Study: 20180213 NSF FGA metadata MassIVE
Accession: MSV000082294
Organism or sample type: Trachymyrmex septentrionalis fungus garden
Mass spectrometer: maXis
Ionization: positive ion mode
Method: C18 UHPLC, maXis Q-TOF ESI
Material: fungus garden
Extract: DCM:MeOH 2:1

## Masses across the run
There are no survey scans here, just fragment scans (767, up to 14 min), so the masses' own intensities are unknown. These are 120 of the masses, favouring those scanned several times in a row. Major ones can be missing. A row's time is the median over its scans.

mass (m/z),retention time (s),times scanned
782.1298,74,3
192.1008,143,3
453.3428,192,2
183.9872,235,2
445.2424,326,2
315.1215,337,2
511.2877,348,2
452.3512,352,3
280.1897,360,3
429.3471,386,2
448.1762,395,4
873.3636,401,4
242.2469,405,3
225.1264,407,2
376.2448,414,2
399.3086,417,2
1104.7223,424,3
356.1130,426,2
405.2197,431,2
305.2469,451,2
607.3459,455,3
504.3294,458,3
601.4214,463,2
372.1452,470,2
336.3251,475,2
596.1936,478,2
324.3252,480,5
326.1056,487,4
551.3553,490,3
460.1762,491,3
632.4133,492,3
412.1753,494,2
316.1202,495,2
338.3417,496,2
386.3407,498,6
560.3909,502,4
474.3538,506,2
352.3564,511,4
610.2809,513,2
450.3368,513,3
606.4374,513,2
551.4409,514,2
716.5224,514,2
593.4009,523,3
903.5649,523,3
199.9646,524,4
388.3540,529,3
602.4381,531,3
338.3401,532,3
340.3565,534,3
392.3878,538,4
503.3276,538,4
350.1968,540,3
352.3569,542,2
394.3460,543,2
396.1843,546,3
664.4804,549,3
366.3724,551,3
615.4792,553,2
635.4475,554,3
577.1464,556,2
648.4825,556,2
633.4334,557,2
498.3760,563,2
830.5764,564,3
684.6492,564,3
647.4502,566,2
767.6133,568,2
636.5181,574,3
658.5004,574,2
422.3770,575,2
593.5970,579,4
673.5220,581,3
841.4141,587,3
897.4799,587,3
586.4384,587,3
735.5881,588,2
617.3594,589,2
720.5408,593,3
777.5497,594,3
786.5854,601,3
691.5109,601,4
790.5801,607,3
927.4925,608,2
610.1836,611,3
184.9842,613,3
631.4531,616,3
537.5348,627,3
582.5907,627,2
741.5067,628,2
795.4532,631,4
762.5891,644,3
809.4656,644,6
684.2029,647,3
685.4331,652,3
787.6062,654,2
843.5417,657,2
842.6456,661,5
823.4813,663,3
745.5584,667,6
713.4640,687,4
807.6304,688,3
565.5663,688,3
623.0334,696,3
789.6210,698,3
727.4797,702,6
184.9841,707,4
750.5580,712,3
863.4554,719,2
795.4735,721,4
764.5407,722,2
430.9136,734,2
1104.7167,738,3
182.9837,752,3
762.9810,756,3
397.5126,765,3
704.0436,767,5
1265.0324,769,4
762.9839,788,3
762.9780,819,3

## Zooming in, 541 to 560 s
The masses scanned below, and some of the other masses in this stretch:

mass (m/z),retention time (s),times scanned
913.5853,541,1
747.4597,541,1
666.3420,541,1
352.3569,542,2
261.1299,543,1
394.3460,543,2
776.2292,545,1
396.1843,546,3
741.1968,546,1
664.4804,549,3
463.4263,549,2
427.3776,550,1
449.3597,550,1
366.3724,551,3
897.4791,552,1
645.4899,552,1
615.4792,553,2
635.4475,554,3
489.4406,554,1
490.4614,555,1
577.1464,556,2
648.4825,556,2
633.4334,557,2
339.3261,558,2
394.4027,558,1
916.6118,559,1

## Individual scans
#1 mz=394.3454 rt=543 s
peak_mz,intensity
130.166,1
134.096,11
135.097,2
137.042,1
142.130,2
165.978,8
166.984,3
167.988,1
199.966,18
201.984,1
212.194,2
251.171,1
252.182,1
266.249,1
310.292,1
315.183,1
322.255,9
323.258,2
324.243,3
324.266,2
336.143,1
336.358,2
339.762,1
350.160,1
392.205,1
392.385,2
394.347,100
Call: Tentative composition C28H44N+.

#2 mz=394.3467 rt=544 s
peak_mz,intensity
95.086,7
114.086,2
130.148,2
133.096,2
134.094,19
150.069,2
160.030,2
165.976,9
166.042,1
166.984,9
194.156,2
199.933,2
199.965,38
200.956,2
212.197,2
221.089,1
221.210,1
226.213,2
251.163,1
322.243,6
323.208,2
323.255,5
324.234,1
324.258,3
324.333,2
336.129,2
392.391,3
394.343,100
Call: Tentative composition C28H44N+.

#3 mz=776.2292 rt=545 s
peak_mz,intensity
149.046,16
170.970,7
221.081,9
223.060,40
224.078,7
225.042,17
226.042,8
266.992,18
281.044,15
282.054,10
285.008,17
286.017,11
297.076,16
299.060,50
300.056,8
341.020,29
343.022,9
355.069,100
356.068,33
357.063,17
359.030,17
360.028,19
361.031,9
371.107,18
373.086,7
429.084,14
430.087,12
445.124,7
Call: Likely siloxane background ion.

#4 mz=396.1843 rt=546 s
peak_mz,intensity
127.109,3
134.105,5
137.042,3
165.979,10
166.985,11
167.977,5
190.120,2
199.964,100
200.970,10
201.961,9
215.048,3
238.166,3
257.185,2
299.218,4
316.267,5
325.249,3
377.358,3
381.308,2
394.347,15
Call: Tentative composition C21H34NS3+. A better scan would help confirm this.

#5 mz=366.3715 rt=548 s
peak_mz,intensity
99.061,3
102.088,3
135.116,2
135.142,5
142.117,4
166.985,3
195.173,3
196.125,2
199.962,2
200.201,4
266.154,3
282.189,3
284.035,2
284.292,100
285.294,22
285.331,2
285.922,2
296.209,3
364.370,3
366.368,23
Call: Tentative composition C24H48NO+. A better scan would help confirm this.
Peaks:
  284.292 C18H38NO+ loss of C6H10
  200.201 C12H26NO+

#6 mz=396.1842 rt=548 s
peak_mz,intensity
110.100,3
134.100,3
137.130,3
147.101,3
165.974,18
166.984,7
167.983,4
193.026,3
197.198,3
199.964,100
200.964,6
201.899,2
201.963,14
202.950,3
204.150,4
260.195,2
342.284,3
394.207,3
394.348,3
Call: Tentative composition C21H34NS3+. A better scan would help confirm this.

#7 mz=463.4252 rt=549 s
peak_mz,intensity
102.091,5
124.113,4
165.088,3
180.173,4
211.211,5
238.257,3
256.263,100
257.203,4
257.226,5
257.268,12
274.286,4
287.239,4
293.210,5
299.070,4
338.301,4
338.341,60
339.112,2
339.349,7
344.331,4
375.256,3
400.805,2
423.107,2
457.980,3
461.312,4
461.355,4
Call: Tentative composition C29H55N2O2+.
Peaks:
  338.341 C22H44NO+
  256.263 C16H34NO+
  180.173 C12H22N+
  102.091 C5H12NO+
Chance of each structure for C29H54N2O2 [M+H]+:
  N-cyclohexyl-N-(cyclohexylcarbamoyl)hexadecanamide, CCCCCCCCCCCCCCCC(=O)N(C(=O)NC1CCCCC1)C1CCCCC1 31%
  not listed 69%

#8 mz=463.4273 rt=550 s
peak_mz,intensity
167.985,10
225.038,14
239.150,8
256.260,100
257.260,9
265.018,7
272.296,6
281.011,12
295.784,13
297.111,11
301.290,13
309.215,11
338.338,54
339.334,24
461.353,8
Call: Tentative composition C29H55N2O2+. A better scan would help confirm this. Much of the strong signal is not assigned to this ion.

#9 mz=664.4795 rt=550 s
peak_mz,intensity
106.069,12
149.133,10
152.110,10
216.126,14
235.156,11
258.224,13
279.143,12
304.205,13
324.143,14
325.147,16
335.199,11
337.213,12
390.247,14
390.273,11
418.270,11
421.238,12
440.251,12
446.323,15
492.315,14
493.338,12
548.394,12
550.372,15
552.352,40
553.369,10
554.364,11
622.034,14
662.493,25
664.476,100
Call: Fragments with one fitting formula: 149.133 C11H17+. No formula scored well. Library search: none.

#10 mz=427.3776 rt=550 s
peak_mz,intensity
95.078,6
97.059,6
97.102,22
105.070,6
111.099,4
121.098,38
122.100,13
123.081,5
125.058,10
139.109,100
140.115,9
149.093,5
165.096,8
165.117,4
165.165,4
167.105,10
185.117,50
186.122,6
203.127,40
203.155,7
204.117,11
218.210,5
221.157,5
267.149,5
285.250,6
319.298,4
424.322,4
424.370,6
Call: Ion C26H51O4+, likely [M+H]+ of C26H50O4; structure open. Much of the strong signal is not assigned to this ion.

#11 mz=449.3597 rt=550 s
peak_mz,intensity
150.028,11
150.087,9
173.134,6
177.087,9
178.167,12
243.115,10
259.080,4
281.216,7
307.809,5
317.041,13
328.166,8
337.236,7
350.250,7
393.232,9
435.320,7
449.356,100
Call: Elutes with scan 10, and the two masses fit one molecule, C26H50O4, as [M+H]+ there and [M+Na]+ here. So this ion is probably C26H50NaO4+.

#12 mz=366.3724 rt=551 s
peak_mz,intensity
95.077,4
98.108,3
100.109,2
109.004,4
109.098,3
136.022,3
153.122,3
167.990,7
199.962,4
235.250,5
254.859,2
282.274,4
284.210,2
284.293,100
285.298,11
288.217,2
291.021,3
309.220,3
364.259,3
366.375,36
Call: Tentative composition C24H48NO+.
Peaks:
  366.375 C24H48NO+ (precursor)
  284.293 C18H38NO+ loss of C6H10
Chance of each structure for C24H47NO [M+H]+:
  N-cyclohexyloctadecanamide, CCCCCCCCCCCCCCCCCC(=O)NC1CCCCC1 9%
  N-(3-ethylcyclobutyl)octadecanamide, CCCCCCCCCCCCCCCCCC(=O)NC1CC(CC)C1 4%
  not listed 87%

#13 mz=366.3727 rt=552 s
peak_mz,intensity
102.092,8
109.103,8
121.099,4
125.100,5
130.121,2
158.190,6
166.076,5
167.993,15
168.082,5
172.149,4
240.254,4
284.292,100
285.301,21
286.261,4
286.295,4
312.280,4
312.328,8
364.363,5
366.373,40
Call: [M+H]+ of C24H47NO; probably N-cyclohexyloctadecanamide, CCCCCCCCCCCCCCCCCC(=O)NC1CCCCC1 or a near isomer. A better scan would help confirm this.
Peaks:
  366.373 C24H48NO+ (precursor)
  312.328 C20H42NO+ loss of C4H6
  284.292 C18H38NO+ loss of C6H10
  158.190 C10H24N+
  102.092 C5H12NO+

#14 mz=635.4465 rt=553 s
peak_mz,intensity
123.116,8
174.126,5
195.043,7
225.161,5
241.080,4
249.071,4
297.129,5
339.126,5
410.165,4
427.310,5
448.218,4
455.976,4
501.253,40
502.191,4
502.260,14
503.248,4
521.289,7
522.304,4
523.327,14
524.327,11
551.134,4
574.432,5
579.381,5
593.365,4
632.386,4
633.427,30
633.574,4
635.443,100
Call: Mass differences fit C4H8 to 579.381. No formula scored well. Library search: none.

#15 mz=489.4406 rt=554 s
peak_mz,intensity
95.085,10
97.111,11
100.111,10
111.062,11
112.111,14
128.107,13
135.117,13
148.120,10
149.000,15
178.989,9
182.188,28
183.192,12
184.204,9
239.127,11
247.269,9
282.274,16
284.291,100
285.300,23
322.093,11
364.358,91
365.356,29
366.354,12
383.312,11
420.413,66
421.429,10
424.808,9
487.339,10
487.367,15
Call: Fragments with one fitting formula: 135.117 C10H15+, 112.111 C7H14N+, 100.111 C6H14N+. No formula scored well. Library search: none.

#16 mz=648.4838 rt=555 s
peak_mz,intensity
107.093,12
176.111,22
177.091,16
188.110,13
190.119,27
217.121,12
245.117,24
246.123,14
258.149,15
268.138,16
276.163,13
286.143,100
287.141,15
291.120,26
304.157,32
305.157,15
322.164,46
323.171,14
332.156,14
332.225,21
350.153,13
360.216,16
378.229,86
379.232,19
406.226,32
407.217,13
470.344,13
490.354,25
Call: Tentative formulas, best first: C35H70NO7S+, score 0.30. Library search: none.

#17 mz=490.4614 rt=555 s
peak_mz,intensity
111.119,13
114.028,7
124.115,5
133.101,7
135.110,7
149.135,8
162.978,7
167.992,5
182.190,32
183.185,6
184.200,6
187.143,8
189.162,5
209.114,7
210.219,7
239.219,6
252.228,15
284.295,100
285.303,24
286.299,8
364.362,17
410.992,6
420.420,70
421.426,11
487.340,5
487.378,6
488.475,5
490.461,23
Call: Fragments with one fitting formula: 133.101 C10H13+. Tentative formulas, best first: C32H60NO2+, score 0.47. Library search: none.

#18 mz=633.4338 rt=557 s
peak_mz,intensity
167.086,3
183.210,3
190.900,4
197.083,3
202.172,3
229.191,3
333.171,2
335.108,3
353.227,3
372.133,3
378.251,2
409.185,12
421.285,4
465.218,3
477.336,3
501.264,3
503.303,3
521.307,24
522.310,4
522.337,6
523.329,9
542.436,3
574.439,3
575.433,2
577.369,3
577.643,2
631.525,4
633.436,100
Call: Tentative composition C35H62NaO8+.
Peaks:
  633.436 C35H62NaO8+ (precursor)
  577.369 C31H54NaO8+ loss of C4H8
  575.433 C35H59O6+
  521.307 C27H46NaO8+
  477.336 C32H45O3+
  409.185 C19H30NaO8+
  353.227 C18H34NaO5+
  333.171 C19H25O5+
  183.210 C13H27+
  167.086 C13H11+
Chance of each structure for C35H62O8 [M+Na]+:
  CCCCCCCC1(CCCCCCC=CC2COC(C)(C)OC2(CC(=O)OC(C)(C)C)C(=O)OC(C)(C)C)OCCO1 20%
  CC(C)CCCCC1(CCCCCCC=CC2COC(C)(C)OC2(CC(=O)OC(C)(C)C)C(=O)OC(C)(C)C)OCCO1 10%
  not listed 70%

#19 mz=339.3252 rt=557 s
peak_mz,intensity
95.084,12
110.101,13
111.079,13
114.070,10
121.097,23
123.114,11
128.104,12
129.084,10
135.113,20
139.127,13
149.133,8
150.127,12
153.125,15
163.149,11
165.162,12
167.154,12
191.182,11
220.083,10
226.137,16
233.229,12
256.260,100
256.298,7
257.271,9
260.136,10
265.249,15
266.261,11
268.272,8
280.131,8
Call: Tentative composition C22H43O2+. Much of the strong signal is not assigned to this ion.

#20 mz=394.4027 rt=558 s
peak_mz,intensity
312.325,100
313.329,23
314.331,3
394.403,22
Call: Ion C26H52NO+, likely [M+H]+ of C26H51NO; structure open.
Peaks:
  394.403 C26H52NO+ (precursor)
  312.325 C20H42NO+ loss of C6H10
Chance of each structure for C26H51NO [M+H]+:
  CCCCCCCCCCCCCCCCCCCC(=O)NC1CCCCC1 (in silico) 17%
  not listed 83%

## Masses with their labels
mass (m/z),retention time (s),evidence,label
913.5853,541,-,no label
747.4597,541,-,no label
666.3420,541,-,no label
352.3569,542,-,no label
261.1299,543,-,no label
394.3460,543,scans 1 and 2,tentatively C28H44N+
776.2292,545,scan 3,probably a siloxane background ion
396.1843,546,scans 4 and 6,tentatively C21H34NS3+
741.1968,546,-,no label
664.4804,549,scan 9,no label
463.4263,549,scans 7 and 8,tentatively C29H55N2O2+
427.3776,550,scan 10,probably C26H50O4 [M+H]+ (the spectrum may be mixed)
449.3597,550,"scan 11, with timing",probably [M+Na]+ of the molecule that gives 427.3776 (C26H50O4)
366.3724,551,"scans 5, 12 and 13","likely N-cyclohexyloctadecanamide or an isomer, C24H47NO [M+H]+, usually a lab contaminant"
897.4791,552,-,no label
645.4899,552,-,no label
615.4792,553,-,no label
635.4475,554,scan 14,no label
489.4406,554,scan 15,no label
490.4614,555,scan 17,no label
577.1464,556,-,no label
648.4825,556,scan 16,no label
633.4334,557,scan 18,tentatively C35H62NaO8+
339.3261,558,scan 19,tentatively C22H43O2+ (the spectrum may be mixed)
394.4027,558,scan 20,probably C26H51NO [M+H]+
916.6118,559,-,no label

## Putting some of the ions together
- At 550 s, 2 masses probably come from one molecule, C26H50O4: 427.3776 [M+H]+ and 449.3597 [M+Na]+.